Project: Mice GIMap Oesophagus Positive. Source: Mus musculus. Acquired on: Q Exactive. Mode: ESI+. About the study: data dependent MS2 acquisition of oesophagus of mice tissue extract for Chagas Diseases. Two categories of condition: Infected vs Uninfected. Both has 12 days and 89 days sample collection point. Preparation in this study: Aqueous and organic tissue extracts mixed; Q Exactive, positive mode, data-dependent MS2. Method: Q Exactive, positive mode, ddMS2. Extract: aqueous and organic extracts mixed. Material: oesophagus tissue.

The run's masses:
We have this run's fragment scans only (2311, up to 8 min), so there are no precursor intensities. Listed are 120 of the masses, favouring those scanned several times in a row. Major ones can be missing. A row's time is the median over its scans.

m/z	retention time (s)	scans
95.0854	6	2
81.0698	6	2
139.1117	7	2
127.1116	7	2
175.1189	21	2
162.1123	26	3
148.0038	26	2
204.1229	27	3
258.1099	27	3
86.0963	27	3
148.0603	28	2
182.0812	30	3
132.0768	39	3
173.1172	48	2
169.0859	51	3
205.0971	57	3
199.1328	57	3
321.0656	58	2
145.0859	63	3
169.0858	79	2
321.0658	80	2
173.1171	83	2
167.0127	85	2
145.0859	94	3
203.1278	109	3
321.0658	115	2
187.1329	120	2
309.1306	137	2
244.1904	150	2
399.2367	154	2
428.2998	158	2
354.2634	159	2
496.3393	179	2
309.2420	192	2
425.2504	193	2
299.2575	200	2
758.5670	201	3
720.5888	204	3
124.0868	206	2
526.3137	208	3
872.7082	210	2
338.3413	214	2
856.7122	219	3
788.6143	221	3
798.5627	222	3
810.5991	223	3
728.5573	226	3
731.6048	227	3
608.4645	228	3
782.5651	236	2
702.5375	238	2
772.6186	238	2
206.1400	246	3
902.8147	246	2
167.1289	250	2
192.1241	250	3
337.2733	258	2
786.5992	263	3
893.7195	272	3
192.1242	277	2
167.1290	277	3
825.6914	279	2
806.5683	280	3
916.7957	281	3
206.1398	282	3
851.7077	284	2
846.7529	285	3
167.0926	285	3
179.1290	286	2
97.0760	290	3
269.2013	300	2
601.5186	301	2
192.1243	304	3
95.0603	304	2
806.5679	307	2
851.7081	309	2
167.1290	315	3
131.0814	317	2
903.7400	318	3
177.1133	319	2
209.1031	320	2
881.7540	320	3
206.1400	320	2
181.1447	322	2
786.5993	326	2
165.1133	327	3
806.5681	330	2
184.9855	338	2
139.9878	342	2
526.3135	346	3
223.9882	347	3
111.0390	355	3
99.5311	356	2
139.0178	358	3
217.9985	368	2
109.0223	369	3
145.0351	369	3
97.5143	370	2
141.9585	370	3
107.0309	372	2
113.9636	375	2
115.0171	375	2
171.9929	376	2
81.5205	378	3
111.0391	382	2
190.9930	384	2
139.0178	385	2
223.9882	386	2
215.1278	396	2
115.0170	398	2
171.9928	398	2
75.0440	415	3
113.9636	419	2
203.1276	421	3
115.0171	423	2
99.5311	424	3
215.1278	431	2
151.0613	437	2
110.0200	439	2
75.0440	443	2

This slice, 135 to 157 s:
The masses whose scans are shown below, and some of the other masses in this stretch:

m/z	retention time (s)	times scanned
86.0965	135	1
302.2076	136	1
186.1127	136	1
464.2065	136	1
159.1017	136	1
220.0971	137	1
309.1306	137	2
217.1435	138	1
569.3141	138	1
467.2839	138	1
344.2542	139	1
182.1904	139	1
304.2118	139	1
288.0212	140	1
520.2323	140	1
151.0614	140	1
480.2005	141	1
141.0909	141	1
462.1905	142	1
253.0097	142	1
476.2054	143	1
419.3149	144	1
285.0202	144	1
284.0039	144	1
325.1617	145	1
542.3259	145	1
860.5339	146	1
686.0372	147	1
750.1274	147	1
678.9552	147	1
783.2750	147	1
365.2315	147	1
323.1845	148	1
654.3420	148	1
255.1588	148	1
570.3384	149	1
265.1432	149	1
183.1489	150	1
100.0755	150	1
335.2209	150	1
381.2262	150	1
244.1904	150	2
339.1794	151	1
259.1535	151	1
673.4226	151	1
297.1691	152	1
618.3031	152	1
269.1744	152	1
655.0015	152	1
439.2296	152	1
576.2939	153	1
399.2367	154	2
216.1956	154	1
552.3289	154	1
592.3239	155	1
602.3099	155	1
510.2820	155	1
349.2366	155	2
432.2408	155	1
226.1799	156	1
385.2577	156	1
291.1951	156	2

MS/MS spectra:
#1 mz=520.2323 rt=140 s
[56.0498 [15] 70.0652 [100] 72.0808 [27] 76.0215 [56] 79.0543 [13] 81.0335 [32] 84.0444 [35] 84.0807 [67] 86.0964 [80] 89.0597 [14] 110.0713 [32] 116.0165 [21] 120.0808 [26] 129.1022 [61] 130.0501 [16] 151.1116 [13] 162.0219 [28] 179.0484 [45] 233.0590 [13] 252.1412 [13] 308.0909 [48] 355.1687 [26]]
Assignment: Best ion formula, uncertain: C22H38N3O9S+.
Ranked candidates for C22H37N3O9S [M+H]+: CCCCCC(O)C(O)C=CC(CC=O)SCC(NC(=O)CCC(N)C(=O)O)C(=O)NCC(=O)O (in silico), p=8%; CCCCCC(O)C=CC(O)C(CC=O)SCC(NC(=O)CCC(N)C(=O)O)C(=O)NCC(=O)O (in silico), p=3%; not listed, p=89%
Annotated peaks: 56.0498: C3H6N+; 70.0652: C4H8N+; 72.0808: C4H10N+; 76.0215: C2H6NS+; 79.0543: C6H7+; 81.0335: C5H5O+; 84.0444: C4H6NO+; 84.0807: C5H10N+; 86.0964: C5H12N+; 89.0597: C4H9O2+; 110.0713: C5H8N3+; 116.0165: C4H6NOS+; 120.0808: C8H10N+; 129.1022: C6H13N2O+; 130.0501: C5H8NO3+; 151.1116: C10H15O+; 162.0219: C5H8NO3S+; 252.1412: C14H22NOS+; 308.0909: C10H18N3O6S+; 355.1687: C17H27N2O4S+ (C5H11NO5 lost)

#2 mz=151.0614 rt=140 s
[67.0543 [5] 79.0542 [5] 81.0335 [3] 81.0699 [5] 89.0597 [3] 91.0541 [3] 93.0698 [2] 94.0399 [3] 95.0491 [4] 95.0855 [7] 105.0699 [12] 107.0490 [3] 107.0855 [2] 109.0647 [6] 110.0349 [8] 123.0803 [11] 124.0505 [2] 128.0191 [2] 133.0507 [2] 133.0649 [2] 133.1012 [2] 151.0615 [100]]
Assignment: Ion formula C6H7N4O+; adduct and structure open.

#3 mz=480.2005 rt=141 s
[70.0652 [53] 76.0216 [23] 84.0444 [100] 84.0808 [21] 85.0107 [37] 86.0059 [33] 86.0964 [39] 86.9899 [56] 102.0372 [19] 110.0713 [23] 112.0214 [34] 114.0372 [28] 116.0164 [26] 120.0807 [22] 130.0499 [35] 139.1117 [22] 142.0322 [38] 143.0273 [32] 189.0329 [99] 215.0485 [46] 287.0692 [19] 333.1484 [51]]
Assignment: Likely formula C19H33N3O9S ([M+H]+, ion C19H34N3O9S+).
Annotated peaks: 70.0652: C4H8N+; 76.0216: C2H6NS+; 84.0444: C4H6NO+; 84.0808: C5H10N+; 85.0107: C4H5S+; 86.0059: C3H4NS+; 86.0964: C5H12N+; 86.9899: C3H3OS+; 102.0372: C4H8NS+; 110.0713: C5H8N3+; 112.0214: C5H6NS+; 114.0372: C5H8NS+; 116.0164: C4H6NOS+; 120.0807: C8H10N+; 130.0499: C5H8NO3+; 139.1117: C9H15O+; 142.0322: C6H8NOS+; 143.0273: C5H7N2OS+; 287.0692: C11H15N2O5S+ (C8H19NO4 lost); 333.1484: C14H25N2O5S+ (C5H9NO4 lost)

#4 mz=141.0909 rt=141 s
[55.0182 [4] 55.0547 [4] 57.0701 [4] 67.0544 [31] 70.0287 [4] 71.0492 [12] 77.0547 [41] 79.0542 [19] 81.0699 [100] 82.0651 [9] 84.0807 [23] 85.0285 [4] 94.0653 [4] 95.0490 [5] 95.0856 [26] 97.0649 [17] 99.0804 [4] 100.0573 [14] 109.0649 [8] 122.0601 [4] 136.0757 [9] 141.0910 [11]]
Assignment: Losses from the precursor: CH2O2 to 95.0856, C2H4O2 to 81.0699. Fragments with one fitting formula: 109.0649 C7H9O+, 97.0649 C6H9O+, 95.0856 C7H11+, 84.0807 C5H10N+, 82.0651 C5H8N+, 81.0699 C6H9+, 79.0542 C6H7+, 71.0492 C4H7O+, 67.0544 C5H7+.

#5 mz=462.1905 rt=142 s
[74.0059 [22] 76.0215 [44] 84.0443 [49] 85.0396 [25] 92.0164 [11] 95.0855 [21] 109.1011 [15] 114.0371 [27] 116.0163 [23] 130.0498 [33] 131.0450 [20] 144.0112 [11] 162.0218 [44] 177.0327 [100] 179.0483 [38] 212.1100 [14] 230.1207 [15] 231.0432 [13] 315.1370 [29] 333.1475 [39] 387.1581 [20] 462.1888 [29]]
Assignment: Best ion formula, uncertain: C19H32N3O8S+. Likely class: Carboxylic acids and derivatives.
Annotated peaks: 74.0059: C2H4NS+; 76.0215: C2H6NS+; 84.0443: C4H6NO+; 85.0396: C3H5N2O+; 92.0164: C2H6NOS+; 95.0855: C7H11+; 109.1011: C8H13+; 114.0371: C5H8NS+; 116.0163: C4H6NOS+; 130.0498: C5H8NO3+; 131.0450: C4H7N2O3+; 144.0112: C5H6NO2S+; 162.0218: C5H8NO3S+; 212.1100: C11H18NOS+; 230.1207: C11H20NO2S+; 315.1370: C14H23N2O4S+ (C5H9NO4 lost); 333.1475: C14H25N2O5S+ (C5H7NO3 lost); 387.1581: C17H27N2O6S+ (C2H5NO2 lost); 462.1888: C19H32N3O8S+ (precursor)

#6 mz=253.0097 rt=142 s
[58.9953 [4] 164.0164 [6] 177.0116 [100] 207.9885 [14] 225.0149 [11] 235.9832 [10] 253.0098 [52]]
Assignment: [M+H]+ of C10H8N2O2S2; best candidate, uncertain: Oc1ccc2nc(C3=NC(O)CS3)sc2c1. Likely class: Benzothiazoles.
Ranked candidates for C10H8N2O2S2 [M+H]+: Oc1ccc2nc(C3=NC(O)CS3)sc2c1, p=63%; Oc1cccc2sc(C3=NC(O)CS3)nc12 (in silico), p=3%; not listed, p=34%
Annotated peaks: 58.9953: C2H3S+ (C8H6N2O2S lost); 164.0164: C8H6NOS+ (C2H3NOS lost); 177.0116: C8H5N2OS+ (C2H4OS lost); 207.9885: C9H6NOS2+ (CH3NO lost); 225.0149: C9H9N2OS2+ (CO lost); 235.9832: C10H6NO2S2+ (NH3 lost); 253.0098: C10H9N2O2S2+ (precursor)

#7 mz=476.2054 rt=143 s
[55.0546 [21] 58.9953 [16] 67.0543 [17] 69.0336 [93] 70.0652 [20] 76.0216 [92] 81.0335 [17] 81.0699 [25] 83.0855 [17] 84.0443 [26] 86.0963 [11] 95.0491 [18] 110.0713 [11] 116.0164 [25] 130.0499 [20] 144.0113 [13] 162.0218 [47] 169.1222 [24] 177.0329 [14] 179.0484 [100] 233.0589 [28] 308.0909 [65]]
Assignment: Best ion formula, uncertain: C20H34N3O8S+. Likely class: Carboxylic acids and derivatives.
Ranked candidates for C20H33N3O8S [M+H]+: CCCCCC1OC1C(CC=O)SCC(NC(=O)CCC(N)C(=O)O)C(=O)NCC(=O)O (in silico), p=7%; CCCCCC(O)C(C=CC=O)SCC(NC(=O)CCC(N)C(=O)O)C(=O)NCC(=O)O (in silico), p=4%; not listed, p=89%
Annotated peaks: 55.0546: C4H7+; 58.9953: C2H3S+; 67.0543: C5H7+; 69.0336: C4H5O+; 70.0652: C4H8N+; 76.0216: C2H6NS+; 81.0335: C5H5O+; 81.0699: C6H9+; 83.0855: C6H11+; 84.0443: C4H6NO+; 86.0963: C5H12N+; 95.0491: C6H7O+; 110.0713: C5H8N3+; 116.0164: C4H6NOS+; 130.0499: C5H8NO3+; 144.0113: C5H6NO2S+; 162.0218: C5H8NO3S+; 169.1222: C10H17O2+; 308.0909: C10H18N3O6S+ (C10H16O2 lost)

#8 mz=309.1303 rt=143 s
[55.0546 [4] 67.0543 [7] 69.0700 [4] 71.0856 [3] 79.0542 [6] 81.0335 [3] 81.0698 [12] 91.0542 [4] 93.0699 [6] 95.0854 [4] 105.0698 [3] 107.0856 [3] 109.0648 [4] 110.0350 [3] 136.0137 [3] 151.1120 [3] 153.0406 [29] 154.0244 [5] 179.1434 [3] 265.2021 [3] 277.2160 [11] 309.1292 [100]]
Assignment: Best ion formula, uncertain: C14H22NaO6+. Another ion of the same compound would help confirm this.
Annotated peaks: 55.0546: C4H7+; 67.0543: C5H7+; 69.0700: C5H9+; 71.0856: C5H11+; 79.0542: C6H7+; 81.0335: C5H5O+; 81.0698: C6H9+; 91.0542: C7H7+; 93.0699: C7H9+; 95.0854: C7H11+; 105.0698: C8H9+; 107.0856: C8H11+; 109.0648: C7H9O+; 151.1120: C10H15O+ (C4H7NaO5 lost); 179.1434: C12H19O+ (C2H3NaO5 lost); 309.1292: C14H22NaO6+ (precursor)

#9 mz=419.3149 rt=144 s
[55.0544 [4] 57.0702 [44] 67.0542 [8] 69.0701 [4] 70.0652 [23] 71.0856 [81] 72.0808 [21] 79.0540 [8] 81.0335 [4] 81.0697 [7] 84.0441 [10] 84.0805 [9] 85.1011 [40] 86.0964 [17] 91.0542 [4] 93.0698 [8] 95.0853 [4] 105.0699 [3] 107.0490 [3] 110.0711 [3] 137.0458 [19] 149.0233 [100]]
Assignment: Fragments with one fitting formula: 137.0458 C5H5N4O+, 93.0698 C7H9+, 86.0964 C5H12N+, 85.1011 C6H13+, 84.0805 C5H10N+, 84.0441 C4H6NO+, 81.0697 C6H9+, 79.0540 C6H7+, 72.0808 C4H10N+, 71.0856 C5H11+, 70.0652 C4H8N+, 67.0542 C5H7+, 57.0702 C4H9+.

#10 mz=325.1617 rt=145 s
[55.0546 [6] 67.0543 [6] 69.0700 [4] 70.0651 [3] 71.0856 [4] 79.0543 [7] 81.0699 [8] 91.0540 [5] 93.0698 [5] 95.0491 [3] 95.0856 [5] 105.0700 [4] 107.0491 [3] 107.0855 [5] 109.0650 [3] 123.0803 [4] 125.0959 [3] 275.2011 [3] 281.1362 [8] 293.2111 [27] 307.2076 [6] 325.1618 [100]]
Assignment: Fragments with one fitting formula: 125.0959 C8H13O+, 123.0803 C8H11O+, 109.0650 C7H9O+, 107.0855 C8H11+, 107.0491 C7H7O+, 105.0700 C8H9+, 95.0856 C7H11+, 95.0491 C6H7O+, 93.0698 C7H9+, 91.0540 C7H7+, 81.0699 C6H9+, 79.0543 C6H7+, 71.0856 C5H11+, 70.0651 C4H8N+, 69.0700 C5H9+, 67.0543 C5H7+, 55.0546 C4H7+.

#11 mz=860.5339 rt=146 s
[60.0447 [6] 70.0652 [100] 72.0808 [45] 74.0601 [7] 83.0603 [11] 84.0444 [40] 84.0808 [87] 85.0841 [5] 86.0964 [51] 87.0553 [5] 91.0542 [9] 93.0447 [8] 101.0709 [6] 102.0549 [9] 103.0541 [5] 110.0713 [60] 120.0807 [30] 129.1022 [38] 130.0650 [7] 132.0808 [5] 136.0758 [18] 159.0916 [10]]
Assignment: Fragments with one fitting formula: 159.0916 C10H11N2+, 136.0758 C8H10NO+, 130.0650 C9H8N+, 129.1022 C6H13N2O+, 120.0807 C8H10N+, 110.0713 C5H8N3+, 102.0549 C4H8NO2+, 101.0709 C4H9N2O+, 93.0447 C5H5N2+, 91.0542 C7H7+, 86.0964 C5H12N+, 84.0808 C5H10N+, 84.0444 C4H6NO+, 83.0603 C4H7N2+, 74.0601 C3H8NO+, 72.0808 C4H10N+, 70.0652 C4H8N+, 60.0447 C2H6NO+.

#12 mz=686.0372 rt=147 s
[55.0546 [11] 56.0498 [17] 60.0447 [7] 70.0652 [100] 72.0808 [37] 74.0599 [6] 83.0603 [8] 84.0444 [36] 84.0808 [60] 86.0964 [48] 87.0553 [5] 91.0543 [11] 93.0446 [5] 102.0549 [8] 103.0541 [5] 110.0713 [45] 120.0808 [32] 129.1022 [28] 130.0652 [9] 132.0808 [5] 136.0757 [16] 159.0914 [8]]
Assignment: Fragments with one fitting formula: 159.0914 C10H11N2+, 136.0757 C8H10NO+, 130.0652 C9H8N+, 129.1022 C6H13N2O+, 120.0808 C8H10N+, 110.0713 C5H8N3+, 102.0549 C4H8NO2+, 93.0446 C5H5N2+, 91.0543 C7H7+, 86.0964 C5H12N+, 84.0808 C5H10N+, 84.0444 C4H6NO+, 83.0603 C4H7N2+, 74.0599 C3H8NO+, 72.0808 C4H10N+, 70.0652 C4H8N+, 60.0447 C2H6NO+, 56.0498 C3H6N+, 55.0546 C4H7+.

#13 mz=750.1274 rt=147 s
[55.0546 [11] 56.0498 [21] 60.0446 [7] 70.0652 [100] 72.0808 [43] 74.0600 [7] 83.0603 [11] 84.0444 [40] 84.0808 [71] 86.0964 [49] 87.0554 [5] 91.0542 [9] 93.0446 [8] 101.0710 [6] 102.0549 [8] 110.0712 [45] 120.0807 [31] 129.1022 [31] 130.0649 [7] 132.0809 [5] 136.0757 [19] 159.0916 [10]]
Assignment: Fragments with one fitting formula: 159.0916 C10H11N2+, 136.0757 C8H10NO+, 132.0809 C9H10N+, 130.0649 C9H8N+, 129.1022 C6H13N2O+, 120.0807 C8H10N+, 110.0712 C5H8N3+, 102.0549 C4H8NO2+, 101.0710 C4H9N2O+, 93.0446 C5H5N2+, 91.0542 C7H7+, 86.0964 C5H12N+, 84.0808 C5H10N+, 84.0444 C4H6NO+, 83.0603 C4H7N2+, 74.0600 C3H8NO+, 72.0808 C4H10N+, 70.0652 C4H8N+, 60.0446 C2H6NO+, 56.0498 C3H6N+, 55.0546 C4H7+.

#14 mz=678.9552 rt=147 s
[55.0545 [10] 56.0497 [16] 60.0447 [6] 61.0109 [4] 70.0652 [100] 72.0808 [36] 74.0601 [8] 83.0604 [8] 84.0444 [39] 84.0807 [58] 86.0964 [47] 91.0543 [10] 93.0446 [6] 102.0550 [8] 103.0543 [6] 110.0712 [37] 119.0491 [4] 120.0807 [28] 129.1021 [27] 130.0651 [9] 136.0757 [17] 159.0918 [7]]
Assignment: Fragments with one fitting formula: 159.0918 C10H11N2+, 136.0757 C8H10NO+, 130.0651 C9H8N+, 129.1021 C6H13N2O+, 120.0807 C8H10N+, 110.0712 C5H8N3+, 103.0543 C8H7+, 102.0550 C4H8NO2+, 93.0446 C5H5N2+, 91.0543 C7H7+, 86.0964 C5H12N+, 84.0807 C5H10N+, 84.0444 C4H6NO+, 83.0604 C4H7N2+, 74.0601 C3H8NO+, 72.0808 C4H10N+, 70.0652 C4H8N+, 60.0447 C2H6NO+, 56.0497 C3H6N+, 55.0545 C4H7+.

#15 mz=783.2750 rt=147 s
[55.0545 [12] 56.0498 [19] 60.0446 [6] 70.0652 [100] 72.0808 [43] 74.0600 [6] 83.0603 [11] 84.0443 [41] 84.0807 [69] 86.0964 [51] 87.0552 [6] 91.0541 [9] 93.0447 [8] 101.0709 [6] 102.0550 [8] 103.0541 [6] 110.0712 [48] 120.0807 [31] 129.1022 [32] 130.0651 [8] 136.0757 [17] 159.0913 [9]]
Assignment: Fragments with one fitting formula: 159.0913 C10H11N2+, 136.0757 C8H10NO+, 130.0651 C9H8N+, 129.1022 C6H13N2O+, 120.0807 C8H10N+, 110.0712 C5H8N3+, 103.0541 C8H7+, 102.0550 C4H8NO2+, 101.0709 C4H9N2O+, 93.0447 C5H5N2+, 91.0541 C7H7+, 87.0552 C3H7N2O+, 86.0964 C5H12N+, 84.0807 C5H10N+, 84.0443 C4H6NO+, 83.0603 C4H7N2+, 74.0600 C3H8NO+, 72.0808 C4H10N+, 70.0652 C4H8N+, 60.0446 C2H6NO+, 56.0498 C3H6N+, 55.0545 C4H7+.

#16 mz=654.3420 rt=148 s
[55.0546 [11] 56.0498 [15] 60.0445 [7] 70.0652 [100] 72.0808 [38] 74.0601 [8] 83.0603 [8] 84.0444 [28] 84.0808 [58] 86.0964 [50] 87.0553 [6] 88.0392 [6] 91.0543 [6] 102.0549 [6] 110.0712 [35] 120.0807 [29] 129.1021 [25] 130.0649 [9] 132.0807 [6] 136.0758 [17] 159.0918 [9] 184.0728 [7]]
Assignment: Fragments with one fitting formula: 159.0918 C10H11N2+, 136.0758 C8H10NO+, 132.0807 C9H10N+, 130.0649 C9H8N+, 129.1021 C6H13N2O+, 120.0807 C8H10N+, 110.0712 C5H8N3+, 102.0549 C4H8NO2+, 91.0543 C7H7+, 88.0392 C3H6NO2+, 87.0553 C3H7N2O+, 86.0964 C5H12N+, 84.0808 C5H10N+, 84.0444 C4H6NO+, 83.0603 C4H7N2+, 74.0601 C3H8NO+, 72.0808 C4H10N+, 70.0652 C4H8N+, 60.0445 C2H6NO+, 56.0498 C3H6N+, 55.0546 C4H7+.

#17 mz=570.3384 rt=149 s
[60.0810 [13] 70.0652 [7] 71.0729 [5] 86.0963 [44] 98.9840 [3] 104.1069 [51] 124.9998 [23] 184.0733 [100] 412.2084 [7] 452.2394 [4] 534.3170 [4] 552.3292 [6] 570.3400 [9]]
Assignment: Tentatively the lipid LPC 18:1;O3 (C26H52NO10P, [M+H]+).
Annotated peaks: 60.0810: C3H10N+; 70.0652: C4H8N+; 86.0963: C5H12N+; 104.1069: C5H14NO+; 124.9998: C2H6O4P+; 184.0733: C5H15NO4P+; 412.2084: C17H35NO8P+ (C9H18O2 lost); 534.3170: C26H49NO8P+ (2 H2O lost); 552.3292: C26H51NO9P+ (H2O lost); 570.3400: C26H53NO10P+ (precursor)

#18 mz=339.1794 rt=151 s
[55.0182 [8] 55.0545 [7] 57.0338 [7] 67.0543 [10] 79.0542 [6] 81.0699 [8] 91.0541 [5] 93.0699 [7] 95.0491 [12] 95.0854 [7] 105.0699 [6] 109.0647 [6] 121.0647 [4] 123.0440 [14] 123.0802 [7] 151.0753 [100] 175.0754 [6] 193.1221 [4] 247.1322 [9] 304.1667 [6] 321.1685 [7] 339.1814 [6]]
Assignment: Ion formula C18H27O6+; adduct and structure open. A better scan would help confirm this.
Annotated peaks: 55.0182: C3H3O+; 55.0545: C4H7+; 57.0338: C3H5O+; 67.0543: C5H7+; 79.0542: C6H7+; 81.0699: C6H9+; 91.0541: C7H7+; 93.0699: C7H9+; 95.0491: C6H7O+; 95.0854: C7H11+; 105.0699: C8H9+; 109.0647: C7H9O+; 121.0647: C8H9O+; 123.0440: C7H7O2+; 123.0802: C8H11O+; 151.0753: C9H11O2+ (C9H16O4 lost); 175.0754: C11H11O2+ (C7H16O4 lost); 193.1221: C12H17O2+ (C6H10O4 lost); 247.1322: C15H19O3+ (C3H8O3 lost); 321.1685: C18H25O5+ (H2O lost); 339.1814: C18H27O6+ (precursor)

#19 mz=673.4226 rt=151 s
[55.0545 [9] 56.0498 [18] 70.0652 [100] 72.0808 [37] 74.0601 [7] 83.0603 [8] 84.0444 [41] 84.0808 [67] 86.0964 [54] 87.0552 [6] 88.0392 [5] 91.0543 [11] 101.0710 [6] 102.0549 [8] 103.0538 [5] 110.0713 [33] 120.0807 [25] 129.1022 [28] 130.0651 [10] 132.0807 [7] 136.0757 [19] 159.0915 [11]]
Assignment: Fragments with one fitting formula: 159.0915 C10H11N2+, 136.0757 C8H10NO+, 132.0807 C9H10N+, 130.0651 C9H8N+, 129.1022 C6H13N2O+, 120.0807 C8H10N+, 110.0713 C5H8N3+, 103.0538 C8H7+, 102.0549 C4H8NO2+, 101.0710 C4H9N2O+, 91.0543 C7H7+, 88.0392 C3H6NO2+, 87.0552 C3H7N2O+, 86.0964 C5H12N+, 84.0808 C5H10N+, 84.0444 C4H6NO+, 83.0603 C4H7N2+, 74.0601 C3H8NO+, 72.0808 C4H10N+, 70.0652 C4H8N+, 56.0498 C3H6N+, 55.0545 C4H7+.

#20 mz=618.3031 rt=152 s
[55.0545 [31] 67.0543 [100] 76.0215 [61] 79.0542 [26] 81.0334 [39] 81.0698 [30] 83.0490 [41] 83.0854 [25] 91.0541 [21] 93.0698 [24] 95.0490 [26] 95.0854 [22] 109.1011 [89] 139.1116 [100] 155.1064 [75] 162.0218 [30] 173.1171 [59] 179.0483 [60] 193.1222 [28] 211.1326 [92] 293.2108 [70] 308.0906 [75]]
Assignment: Fragments with one fitting formula: 173.1171 C9H17O3+, 155.1064 C9H15O2+, 139.1116 C9H15O+, 109.1011 C8H13+, 95.0854 C7H11+, 95.0490 C6H7O+, 93.0698 C7H9+, 91.0541 C7H7+, 83.0854 C6H11+, 83.0490 C5H7O+, 81.0698 C6H9+, 81.0334 C5H5O+, 79.0542 C6H7+, 67.0543 C5H7+, 55.0545 C4H7+.

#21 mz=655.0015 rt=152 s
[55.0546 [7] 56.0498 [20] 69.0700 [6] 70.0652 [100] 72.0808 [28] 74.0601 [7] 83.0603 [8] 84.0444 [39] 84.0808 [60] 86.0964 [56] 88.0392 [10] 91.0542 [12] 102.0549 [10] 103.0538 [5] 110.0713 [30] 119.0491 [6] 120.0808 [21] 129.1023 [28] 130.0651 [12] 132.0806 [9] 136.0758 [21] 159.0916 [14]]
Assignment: Fragments with one fitting formula: 159.0916 C10H11N2+, 136.0758 C8H10NO+, 132.0806 C9H10N+, 130.0651 C9H8N+, 129.1023 C6H13N2O+, 120.0808 C8H10N+, 110.0713 C5H8N3+, 102.0549 C4H8NO2+, 91.0542 C7H7+, 88.0392 C3H6NO2+, 86.0964 C5H12N+, 84.0808 C5H10N+, 84.0444 C4H6NO+, 83.0603 C4H7N2+, 74.0601 C3H8NO+, 72.0808 C4H10N+, 70.0652 C4H8N+, 69.0700 C5H9+, 56.0498 C3H6N+, 55.0546 C4H7+.

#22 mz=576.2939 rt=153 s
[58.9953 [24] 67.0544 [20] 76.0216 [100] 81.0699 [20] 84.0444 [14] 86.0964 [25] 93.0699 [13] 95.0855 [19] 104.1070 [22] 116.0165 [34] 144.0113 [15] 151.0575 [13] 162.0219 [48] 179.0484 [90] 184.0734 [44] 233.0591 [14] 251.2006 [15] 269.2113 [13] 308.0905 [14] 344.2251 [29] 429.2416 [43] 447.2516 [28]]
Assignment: Formula candidates: C26H46N3O9S+, score 0.71. The first would be C26H45N3O9S as [M+H]+. If C26H46N3O9S+: assigned ions: 447.2516 C21H39N2O6S+, 429.2416 C21H37N2O5S+, 344.2251 C18H34NO3S+, 308.0905 C10H18N3O6S+, 269.2113 C16H29O3+, 251.2006 C16H27O2+, 162.0219 C5H8NO3S+, 151.0575 C9H11S+, 144.0113 C5H6NO2S+, 116.0165 C4H6NOS+, 104.1070 C5H14NO+, 95.0855 C7H11+, 93.0699 C7H9+, 86.0964 C5H12N+, 84.0444 C4H6NO+, 81.0699 C6H9+, 76.0216 C2H6NS+, 67.0544 C5H7+, 58.9953 C2H3S+. Losses from the precursor: C5H7NO3 to 447.2516.

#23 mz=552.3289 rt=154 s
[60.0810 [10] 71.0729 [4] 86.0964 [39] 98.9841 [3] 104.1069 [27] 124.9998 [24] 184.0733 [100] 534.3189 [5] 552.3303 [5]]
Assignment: Tentatively the lipid LPC 18:2;O2 (C26H50NO9P, [M+H]+).
Annotated peaks: 60.0810: C3H10N+; 86.0964: C5H12N+; 104.1069: C5H14NO+; 124.9998: C2H6O4P+; 184.0733: C5H15NO4P+; 534.3189: C26H49NO8P+ (H2O lost); 552.3303: C26H51NO9P+ (precursor)

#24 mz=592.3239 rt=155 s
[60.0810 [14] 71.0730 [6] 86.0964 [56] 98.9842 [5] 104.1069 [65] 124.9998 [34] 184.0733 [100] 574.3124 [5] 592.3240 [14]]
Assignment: Tentatively 2-(prostaglandin H2)-glycero-3-phosphocholine, CCCCCC(O)C=CC1C2CC(OO2)C1CC=CCCCC(=O)OC(CO)COP(=O)([O-])OCC[N+](C)(C)C or a related isomer (C28H50NO10P, [M+H]+). Likely class: Fatty Acyls.
Ranked candidates for C28H50NO10P [M+H]+: 2-(prostaglandin H2)-glycero-3-phosphocholine, CCCCCC(O)C=CC1C2CC(OO2)C1CC=CCCCC(=O)OC(CO)COP(=O)([O-])OCC[N+](C)(C)C, p=17%; 2-(prostaglandin E2)-glycero-3-phosphocholine, CCCCCC(O)C=CC1C(O)CC(=O)C1CC=CCCCC(=O)OC(CO)COP(=O)([O-])OCC[N+](C)(C)C, p=12%; not listed, p=71%
Annotated peaks: 60.0810: C3H10N+; 86.0964: C5H12N+; 98.9842: H4O4P+; 104.1069: C5H14NO+; 124.9998: C2H6O4P+; 184.0733: C5H15NO4P+; 574.3124: C28H49NO9P+ (H2O lost); 592.3240: C28H51NO10P+ (precursor)

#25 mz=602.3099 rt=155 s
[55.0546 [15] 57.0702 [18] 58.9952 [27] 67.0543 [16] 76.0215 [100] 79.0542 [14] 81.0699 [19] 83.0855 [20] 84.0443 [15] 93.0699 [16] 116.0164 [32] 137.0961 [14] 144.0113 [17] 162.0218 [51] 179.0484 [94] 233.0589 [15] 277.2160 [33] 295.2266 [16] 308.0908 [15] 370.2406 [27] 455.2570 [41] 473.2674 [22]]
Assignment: Likely formula C28H47N3O9S ([M+H]+, ion C28H48N3O9S+). Likely class: Carboxylic acids and derivatives.
Annotated peaks: 55.0546: C4H7+; 57.0702: C4H9+; 58.9952: C2H3S+; 67.0543: C5H7+; 76.0215: C2H6NS+; 79.0542: C6H7+; 81.0699: C6H9+; 83.0855: C6H11+; 84.0443: C4H6NO+; 93.0699: C7H9+; 116.0164: C4H6NOS+; 137.0961: C9H13O+; 144.0113: C5H6NO2S+; 162.0218: C5H8NO3S+; 277.2160: C18H29O2+; 295.2266: C18H31O3+; 370.2406: C20H36NO3S+; 455.2570: C23H39N2O5S+ (C5H9NO4 lost); 473.2674: C23H41N2O6S+ (C5H7NO3 lost)

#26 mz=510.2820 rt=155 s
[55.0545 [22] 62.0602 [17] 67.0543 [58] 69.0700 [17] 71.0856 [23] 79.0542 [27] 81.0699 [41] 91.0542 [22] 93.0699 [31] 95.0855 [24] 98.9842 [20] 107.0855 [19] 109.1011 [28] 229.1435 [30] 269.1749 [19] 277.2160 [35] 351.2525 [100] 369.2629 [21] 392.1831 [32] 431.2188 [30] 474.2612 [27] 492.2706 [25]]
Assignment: Best ion formula, uncertain: C23H45NO9P+. Another ion of the same compound would help confirm this.
Annotated peaks: 55.0545: C4H7+; 62.0602: C2H8NO+; 67.0543: C5H7+; 69.0700: C5H9+; 71.0856: C5H11+; 79.0542: C6H7+; 81.0699: C6H9+; 91.0542: C7H7+; 93.0699: C7H9+; 95.0855: C7H11+; 98.9842: H4O4P+; 107.0855: C8H11+; 109.1011: C8H13+; 229.1435: C12H21O4+; 269.1749: C15H25O4+; 277.2160: C18H29O2+; 351.2525: C21H35O4+; 369.2629: C21H37O5+ (C2H8NO4P lost); 392.1831: C17H31NO7P+ (C6H14O2 lost); 431.2188: C21H36O7P+; 474.2612: C23H41NO7P+ (2 H2O lost); 492.2706: C23H43NO8P+ (H2O lost)

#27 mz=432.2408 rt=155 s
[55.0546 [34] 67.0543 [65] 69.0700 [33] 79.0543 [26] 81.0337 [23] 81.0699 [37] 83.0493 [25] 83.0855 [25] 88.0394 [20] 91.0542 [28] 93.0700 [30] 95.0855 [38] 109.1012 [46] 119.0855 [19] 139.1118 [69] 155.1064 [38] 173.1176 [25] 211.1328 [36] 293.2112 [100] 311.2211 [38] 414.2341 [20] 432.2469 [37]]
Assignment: Formula candidates: C21H38NO6S+, score 0.90. The first would be C21H37NO6S as [M+H]+. If C21H38NO6S+: fragment formulas: 311.2211 C18H31O4+, 293.2112 C18H29O3+, 211.1328 C12H19O3+, 173.1176 C9H17O3+, 155.1064 C9H15O2+, 139.1118 C9H15O+, 119.0855 C9H11+, 109.1012 C8H13+, 95.0855 C7H11+, 93.0700 C7H9+, 91.0542 C7H7+, 88.0394 C3H6NO2+, 83.0855 C6H11+, 83.0493 C5H7O+, 81.0699 C6H9+, 81.0337 C5H5O+, 79.0543 C6H7+, 69.0700 C5H9+, 67.0543 C5H7+, 55.0546 C4H7+.

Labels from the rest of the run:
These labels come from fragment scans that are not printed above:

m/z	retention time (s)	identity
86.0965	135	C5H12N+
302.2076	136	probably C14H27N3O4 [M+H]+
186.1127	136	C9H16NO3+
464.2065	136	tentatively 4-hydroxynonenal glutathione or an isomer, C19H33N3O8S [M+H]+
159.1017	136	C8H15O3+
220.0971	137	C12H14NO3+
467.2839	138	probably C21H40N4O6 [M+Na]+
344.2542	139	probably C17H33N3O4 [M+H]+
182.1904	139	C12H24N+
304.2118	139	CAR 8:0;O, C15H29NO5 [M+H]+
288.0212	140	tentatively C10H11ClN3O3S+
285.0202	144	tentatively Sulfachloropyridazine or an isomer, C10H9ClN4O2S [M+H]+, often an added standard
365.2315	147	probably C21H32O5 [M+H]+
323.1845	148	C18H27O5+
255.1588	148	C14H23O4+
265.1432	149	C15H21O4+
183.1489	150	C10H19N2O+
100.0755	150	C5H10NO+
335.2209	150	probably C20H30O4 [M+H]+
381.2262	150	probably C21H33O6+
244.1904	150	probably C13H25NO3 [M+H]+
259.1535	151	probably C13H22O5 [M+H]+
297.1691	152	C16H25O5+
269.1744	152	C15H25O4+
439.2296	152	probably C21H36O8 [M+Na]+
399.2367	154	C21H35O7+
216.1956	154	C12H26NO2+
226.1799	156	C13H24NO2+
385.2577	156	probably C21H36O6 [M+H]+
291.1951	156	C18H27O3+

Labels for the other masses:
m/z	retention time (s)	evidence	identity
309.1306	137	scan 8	tentatively C14H22NaO6+
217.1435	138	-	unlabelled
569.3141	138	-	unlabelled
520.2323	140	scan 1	tentatively C22H38N3O9S+
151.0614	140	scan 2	probably C6H7N4O+
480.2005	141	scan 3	probably C19H33N3O9S [M+H]+
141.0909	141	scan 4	unlabelled
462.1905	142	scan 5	tentatively C19H32N3O8S+
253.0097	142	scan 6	tentatively Oc1ccc2nc(C3=NC(O)CS3)sc2c1, C10H8N2O2S2 [M+H]+
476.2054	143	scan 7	tentatively C20H34N3O8S+
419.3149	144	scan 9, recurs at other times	unlabelled (perhaps background, or a peak's tail)
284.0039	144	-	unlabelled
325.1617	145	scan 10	unlabelled
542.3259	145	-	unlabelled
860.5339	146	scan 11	unlabelled
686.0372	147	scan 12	unlabelled
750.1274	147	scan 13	unlabelled
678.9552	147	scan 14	unlabelled
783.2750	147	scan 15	unlabelled
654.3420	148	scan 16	unlabelled
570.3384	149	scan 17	tentatively LPC 18:1;O3, C26H52NO10P [M+H]+
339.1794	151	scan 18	probably C18H27O6+
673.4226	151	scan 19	unlabelled
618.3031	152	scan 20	unlabelled
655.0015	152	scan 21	unlabelled
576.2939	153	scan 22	unlabelled
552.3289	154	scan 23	tentatively LPC 18:2;O2, C26H50NO9P [M+H]+
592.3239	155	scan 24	tentatively 2-(prostaglandin H2)-glycero-3-phosphocholine or an isomer, C28H50NO10P [M+H]+
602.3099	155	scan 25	probably C28H47N3O9S [M+H]+
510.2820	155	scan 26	tentatively C23H45NO9P+
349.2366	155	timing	probably [M+H-2H2O]+ of the molecule that gives 385.2577 (C21H36O6)
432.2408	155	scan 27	unlabelled

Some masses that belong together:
- At 156 s, 2 masses probably come from one molecule, C21H36O6: 385.2577 [M+H]+ and 349.2366 [M+H-2H2O]+.